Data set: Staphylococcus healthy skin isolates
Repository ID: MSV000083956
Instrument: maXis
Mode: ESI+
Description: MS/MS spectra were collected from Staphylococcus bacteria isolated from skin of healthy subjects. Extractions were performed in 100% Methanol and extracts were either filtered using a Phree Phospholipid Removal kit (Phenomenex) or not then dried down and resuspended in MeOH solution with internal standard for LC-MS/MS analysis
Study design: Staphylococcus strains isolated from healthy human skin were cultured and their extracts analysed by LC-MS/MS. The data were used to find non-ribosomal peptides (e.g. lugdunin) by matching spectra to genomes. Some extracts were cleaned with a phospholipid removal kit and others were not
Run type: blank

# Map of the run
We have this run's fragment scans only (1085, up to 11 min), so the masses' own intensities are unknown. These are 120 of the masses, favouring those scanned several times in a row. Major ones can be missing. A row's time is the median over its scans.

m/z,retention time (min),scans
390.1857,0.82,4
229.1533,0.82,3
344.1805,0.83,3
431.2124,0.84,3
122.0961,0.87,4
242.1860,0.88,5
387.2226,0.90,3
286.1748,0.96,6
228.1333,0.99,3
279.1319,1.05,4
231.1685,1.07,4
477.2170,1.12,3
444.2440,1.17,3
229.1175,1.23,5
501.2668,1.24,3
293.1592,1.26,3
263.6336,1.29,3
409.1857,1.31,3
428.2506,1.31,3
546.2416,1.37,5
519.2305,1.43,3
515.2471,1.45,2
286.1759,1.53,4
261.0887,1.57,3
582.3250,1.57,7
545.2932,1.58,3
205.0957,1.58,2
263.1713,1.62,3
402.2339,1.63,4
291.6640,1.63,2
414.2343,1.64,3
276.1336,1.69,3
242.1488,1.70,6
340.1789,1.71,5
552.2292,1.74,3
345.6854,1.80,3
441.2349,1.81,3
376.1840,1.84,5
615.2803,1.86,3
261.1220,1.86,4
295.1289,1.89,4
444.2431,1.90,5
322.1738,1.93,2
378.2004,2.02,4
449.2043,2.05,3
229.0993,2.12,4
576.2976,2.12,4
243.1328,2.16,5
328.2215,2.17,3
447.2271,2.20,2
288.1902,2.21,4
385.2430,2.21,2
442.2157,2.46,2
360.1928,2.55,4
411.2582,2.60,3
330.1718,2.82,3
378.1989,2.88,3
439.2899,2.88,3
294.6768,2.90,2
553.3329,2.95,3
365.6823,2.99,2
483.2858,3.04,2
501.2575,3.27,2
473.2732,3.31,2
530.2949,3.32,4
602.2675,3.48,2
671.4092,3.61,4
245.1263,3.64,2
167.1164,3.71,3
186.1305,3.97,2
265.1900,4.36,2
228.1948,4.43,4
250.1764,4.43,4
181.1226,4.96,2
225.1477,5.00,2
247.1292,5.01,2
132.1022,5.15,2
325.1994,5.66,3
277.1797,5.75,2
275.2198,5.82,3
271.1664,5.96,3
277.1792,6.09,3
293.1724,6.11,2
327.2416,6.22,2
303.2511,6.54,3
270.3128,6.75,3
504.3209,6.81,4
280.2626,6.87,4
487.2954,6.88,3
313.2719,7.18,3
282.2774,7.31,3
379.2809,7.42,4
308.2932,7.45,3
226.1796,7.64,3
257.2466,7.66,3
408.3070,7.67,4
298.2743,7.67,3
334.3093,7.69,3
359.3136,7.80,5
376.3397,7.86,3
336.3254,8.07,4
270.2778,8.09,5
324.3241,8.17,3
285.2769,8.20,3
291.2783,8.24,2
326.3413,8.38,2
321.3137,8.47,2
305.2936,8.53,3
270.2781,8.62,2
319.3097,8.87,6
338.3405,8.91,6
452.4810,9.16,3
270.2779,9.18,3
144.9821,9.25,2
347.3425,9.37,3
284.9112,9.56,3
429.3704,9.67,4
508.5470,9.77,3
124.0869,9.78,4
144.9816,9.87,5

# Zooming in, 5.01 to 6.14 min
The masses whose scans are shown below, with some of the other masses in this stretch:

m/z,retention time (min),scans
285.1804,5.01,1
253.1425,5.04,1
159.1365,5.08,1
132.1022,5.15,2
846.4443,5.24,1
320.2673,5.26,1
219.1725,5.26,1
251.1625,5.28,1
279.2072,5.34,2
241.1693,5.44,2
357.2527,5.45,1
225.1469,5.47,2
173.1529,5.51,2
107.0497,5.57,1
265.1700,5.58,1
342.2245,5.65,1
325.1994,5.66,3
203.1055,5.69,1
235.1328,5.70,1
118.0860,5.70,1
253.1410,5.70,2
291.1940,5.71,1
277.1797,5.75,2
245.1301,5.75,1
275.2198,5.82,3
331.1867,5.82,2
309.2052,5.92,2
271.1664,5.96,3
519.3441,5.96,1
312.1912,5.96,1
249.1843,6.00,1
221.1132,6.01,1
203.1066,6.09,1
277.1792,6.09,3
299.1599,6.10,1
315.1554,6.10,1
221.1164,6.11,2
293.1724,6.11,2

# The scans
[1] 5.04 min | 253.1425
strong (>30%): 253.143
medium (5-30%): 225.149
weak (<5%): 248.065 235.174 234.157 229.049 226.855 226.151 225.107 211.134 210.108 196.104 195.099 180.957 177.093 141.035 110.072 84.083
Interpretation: C14H21O4+; most likely C14H20O4 as [M+H]+. No structure assigned. A better scan would help confirm this.
Peaks: 211.134 = C12H19O3+ (C2H2O lost) | 225.149 = C13H21O3+ (CO lost) | 253.143 = precursor

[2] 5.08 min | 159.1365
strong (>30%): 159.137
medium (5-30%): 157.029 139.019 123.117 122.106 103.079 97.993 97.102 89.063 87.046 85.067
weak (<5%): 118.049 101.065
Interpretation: Best ion formula, uncertain: C9H19O2+. A better scan would help confirm this.

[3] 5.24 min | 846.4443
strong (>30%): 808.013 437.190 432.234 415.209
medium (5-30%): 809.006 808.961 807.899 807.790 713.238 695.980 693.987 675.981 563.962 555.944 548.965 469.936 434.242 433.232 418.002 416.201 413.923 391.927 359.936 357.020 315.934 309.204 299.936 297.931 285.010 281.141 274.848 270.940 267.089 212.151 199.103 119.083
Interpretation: Best ion formula, uncertain: C48H64NO12+. This ion alone may not settle the call. Some main peaks are unassigned, so the spectrum may be mixed.

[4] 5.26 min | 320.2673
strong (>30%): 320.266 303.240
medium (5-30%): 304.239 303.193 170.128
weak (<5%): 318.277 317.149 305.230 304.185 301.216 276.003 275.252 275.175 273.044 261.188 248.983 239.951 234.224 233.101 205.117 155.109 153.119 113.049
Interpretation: C19H34N3O+; most likely C19H33N3O as [M+H]+. No structure assigned. A better scan would help confirm this.
Possible structures for C19H33N3O [M+H]+ (probability): CC(C)CC(CCN(C(C)C)C(C)C)(C(N)=O)c1ccccn1, p=18% | 3-tetradecylpyrazine-2-carboxamide, CCCCCCCCCCCCCCc1nccnc1C(N)=O, p=5% | not listed, p=77%
Peaks: 170.128 = C8H16N3O+ (C11H18 lost) | 303.240 = C19H31N2O+ (NH3 lost) | 304.239 = C18H30N3O+ (CH4 lost) | 320.266 = precursor

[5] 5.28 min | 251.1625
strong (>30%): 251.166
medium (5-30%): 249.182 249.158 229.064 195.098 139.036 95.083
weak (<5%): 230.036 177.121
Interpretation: Best ion formula, uncertain: C15H23O3+. A better scan would help confirm this.

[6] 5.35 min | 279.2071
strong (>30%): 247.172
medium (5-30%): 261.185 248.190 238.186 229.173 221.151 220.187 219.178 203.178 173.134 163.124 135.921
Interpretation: Candidate ion formulas, none certain: C16H27N2O2+, score 0.42. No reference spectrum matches.

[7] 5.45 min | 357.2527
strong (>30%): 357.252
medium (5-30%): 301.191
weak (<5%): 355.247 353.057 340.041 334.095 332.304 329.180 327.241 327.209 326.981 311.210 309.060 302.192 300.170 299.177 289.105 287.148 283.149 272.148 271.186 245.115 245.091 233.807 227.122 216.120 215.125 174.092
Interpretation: Best ion formula, uncertain: C22H33N2O2+.

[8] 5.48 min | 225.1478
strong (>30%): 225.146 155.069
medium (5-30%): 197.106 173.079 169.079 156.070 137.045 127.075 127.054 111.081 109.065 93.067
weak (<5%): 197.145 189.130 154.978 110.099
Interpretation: Best ion formula, uncertain: C13H21O3+. A better scan would help confirm this.
Possible structures for C13H20O3 [M+H]+ (probability): 2-(cyclohex-3-en-1-ylmethoxy)ethyl 2-methylprop-2-enoate, C=C(C)C(=O)OCCOCC1CC=CCC1, p=10% | not listed, p=90%
Peaks: 109.065 = C7H9O+ (C6H12O2 lost) | 111.081 = C7H11O+ (C6H10O2 lost) | 127.054 = C10H7+ | 127.075 = C7H11O2+ (C6H10O lost) | 155.069 = C8H11O3+ (C5H10 lost) | 225.146 = precursor

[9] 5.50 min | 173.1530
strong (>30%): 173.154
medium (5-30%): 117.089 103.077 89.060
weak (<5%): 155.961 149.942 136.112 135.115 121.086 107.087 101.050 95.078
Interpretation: [M+H]+ of C10H20O2; best candidate, uncertain: Capric acid, CCCCCCCCCC(=O)O.
Possible structures for C10H20O2 [M+H]+ (probability): Capric acid, CCCCCCCCCC(=O)O, p=53% | Methyl nonanoate, CCCCCCCCC(=O)OC, p=18% | not listed, p=29%
Peaks: 103.077 = C5H11O2+ (C5H10 lost) | 107.087 = C8H11+ | 173.154 = precursor

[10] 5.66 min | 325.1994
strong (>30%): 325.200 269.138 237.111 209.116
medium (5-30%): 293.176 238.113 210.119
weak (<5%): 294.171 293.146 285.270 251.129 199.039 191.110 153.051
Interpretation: C18H29O5+; most likely C18H28O5 as [M+H]+. No structure assigned.
Peaks: 209.116 = C12H17O3+ (C6H12O2 lost) | 237.111 = C13H17O4+ (C5H12O lost) | 251.129 = C14H19O4+ (C4H10O lost) | 269.138 = C14H21O5+ (C4H8 lost) | 293.176 = C17H25O4+ (CH4O lost) | 325.200 = precursor

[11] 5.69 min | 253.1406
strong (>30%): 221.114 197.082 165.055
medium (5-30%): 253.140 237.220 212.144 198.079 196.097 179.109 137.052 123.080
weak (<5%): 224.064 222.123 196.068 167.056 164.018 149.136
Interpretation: Neutral losses: CH4O to 221.114. Candidate ion formulas, none certain: C14H21O4+, score 0.16. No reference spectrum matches.

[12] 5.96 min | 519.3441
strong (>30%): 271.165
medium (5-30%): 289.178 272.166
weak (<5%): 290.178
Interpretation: Ion formula C32H48NaO4+; adduct and structure open.
Peaks: 271.165 = C16H24NaO2+

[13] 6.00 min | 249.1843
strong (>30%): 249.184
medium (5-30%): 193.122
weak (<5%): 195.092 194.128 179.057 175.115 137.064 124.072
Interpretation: Best ion formula, uncertain: C16H25O2+. A better scan would help confirm this.
Peaks: 193.122 = C12H17O2+ (C4H8 lost) | 249.184 = precursor

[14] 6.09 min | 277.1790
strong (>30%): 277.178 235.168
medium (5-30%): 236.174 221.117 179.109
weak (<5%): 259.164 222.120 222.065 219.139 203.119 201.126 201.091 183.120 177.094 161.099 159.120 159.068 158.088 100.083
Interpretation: C17H25O3+; most likely C17H24O3 as [M+H]+. No structure assigned.
Peaks: 201.126 = C14H17O+ (C3H8O2 lost) | 219.139 = C14H19O2+ (C3H6O lost) | 221.117 = C13H17O3+ (C4H8 lost) | 235.168 = C15H23O2+ (C2H2O lost) | 277.178 = precursor

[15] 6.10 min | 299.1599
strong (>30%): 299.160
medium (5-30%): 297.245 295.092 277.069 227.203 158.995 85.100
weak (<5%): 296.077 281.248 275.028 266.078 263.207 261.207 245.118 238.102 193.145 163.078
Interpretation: Elutes with scan 14, and the two masses fit one molecule, C17H24O3, as [M+H]+ there and [M+Na]+ here. So this ion is probably C17H24NaO3+.

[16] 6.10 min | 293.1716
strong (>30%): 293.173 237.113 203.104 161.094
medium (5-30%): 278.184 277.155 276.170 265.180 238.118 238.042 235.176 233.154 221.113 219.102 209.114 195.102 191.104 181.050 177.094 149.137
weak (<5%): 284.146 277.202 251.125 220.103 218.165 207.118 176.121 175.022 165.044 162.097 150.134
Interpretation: Best ion formula, uncertain: C17H25O4+. A better scan would help confirm this.
Peaks: 161.094 = C11H13O+ (C6H12O3 lost) | 181.050 = C9H9O4+ (C8H16 lost) | 191.104 = C12H15O2+ (C5H10O2 lost) | 195.102 = C11H15O3+ (C6H10O lost) | 203.104 = C13H15O2+ (C4H10O2 lost) | 207.118 = C16H15+ | 209.114 = C12H17O3+ (C5H8O lost) | 219.102 = C13H15O3+ (C4H10O lost) | 233.154 = C15H21O2+ (C2H4O2 lost) | 237.113 = C13H17O4+ (C4H8 lost) | 251.125 = C14H19O4+ (C3H6 lost) | 265.180 = C16H25O3+ (CO lost) | 293.173 = precursor

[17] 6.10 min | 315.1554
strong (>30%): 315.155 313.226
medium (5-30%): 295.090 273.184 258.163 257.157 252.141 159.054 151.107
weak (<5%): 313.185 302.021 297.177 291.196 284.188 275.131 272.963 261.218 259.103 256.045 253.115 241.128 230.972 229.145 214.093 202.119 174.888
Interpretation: Best ion formula, uncertain: C17H24NaO4+. This ion alone may not settle the call.

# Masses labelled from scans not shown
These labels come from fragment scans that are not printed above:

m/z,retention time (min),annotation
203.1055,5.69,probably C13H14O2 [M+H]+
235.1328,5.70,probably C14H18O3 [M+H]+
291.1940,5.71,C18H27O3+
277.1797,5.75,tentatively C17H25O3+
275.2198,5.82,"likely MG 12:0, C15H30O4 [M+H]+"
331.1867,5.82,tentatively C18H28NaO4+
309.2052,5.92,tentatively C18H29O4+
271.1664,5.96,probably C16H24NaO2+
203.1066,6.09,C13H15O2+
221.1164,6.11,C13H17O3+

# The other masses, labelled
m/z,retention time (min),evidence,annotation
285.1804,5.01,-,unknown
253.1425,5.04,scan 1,probably C14H20O4 [M+H]+
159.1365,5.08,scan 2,tentatively C9H19O2+
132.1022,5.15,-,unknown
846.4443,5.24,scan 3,tentatively C48H64NO12+ (the spectrum may be mixed)
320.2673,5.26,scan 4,probably C19H33N3O [M+H]+
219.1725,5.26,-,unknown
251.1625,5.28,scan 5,tentatively C15H23O3+
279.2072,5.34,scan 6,unknown
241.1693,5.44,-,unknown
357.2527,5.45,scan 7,tentatively C22H33N2O2+
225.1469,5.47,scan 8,tentatively C13H21O3+
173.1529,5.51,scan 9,"tentatively Capric acid, C10H20O2 [M+H]+"
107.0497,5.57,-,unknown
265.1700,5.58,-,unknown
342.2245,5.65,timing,probably [M+NH4]+ of the molecule that gives 325.1994 (C18H28O5)
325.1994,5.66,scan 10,probably C18H28O5 [M+H]+
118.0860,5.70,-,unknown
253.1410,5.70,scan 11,unknown
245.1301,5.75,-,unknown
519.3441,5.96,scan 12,C32H48NaO4+
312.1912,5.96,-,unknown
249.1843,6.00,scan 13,tentatively C16H25O2+
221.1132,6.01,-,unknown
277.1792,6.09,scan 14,probably C17H24O3 [M+H]+
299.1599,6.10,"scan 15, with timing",probably [M+Na]+ of the molecule that gives 277.1792 (C17H24O3)
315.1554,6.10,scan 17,tentatively C17H24NaO4+
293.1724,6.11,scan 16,tentatively C17H25O4+

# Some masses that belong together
- At 5.66 min, 2 masses probably come from one molecule, C18H28O5: 325.1994 [M+H]+ and 342.2245 [M+NH4]+.
- At 6.09 min, 2 masses probably come from one molecule, C17H24O3: 277.1792 [M+H]+ and 299.1599 [M+Na]+.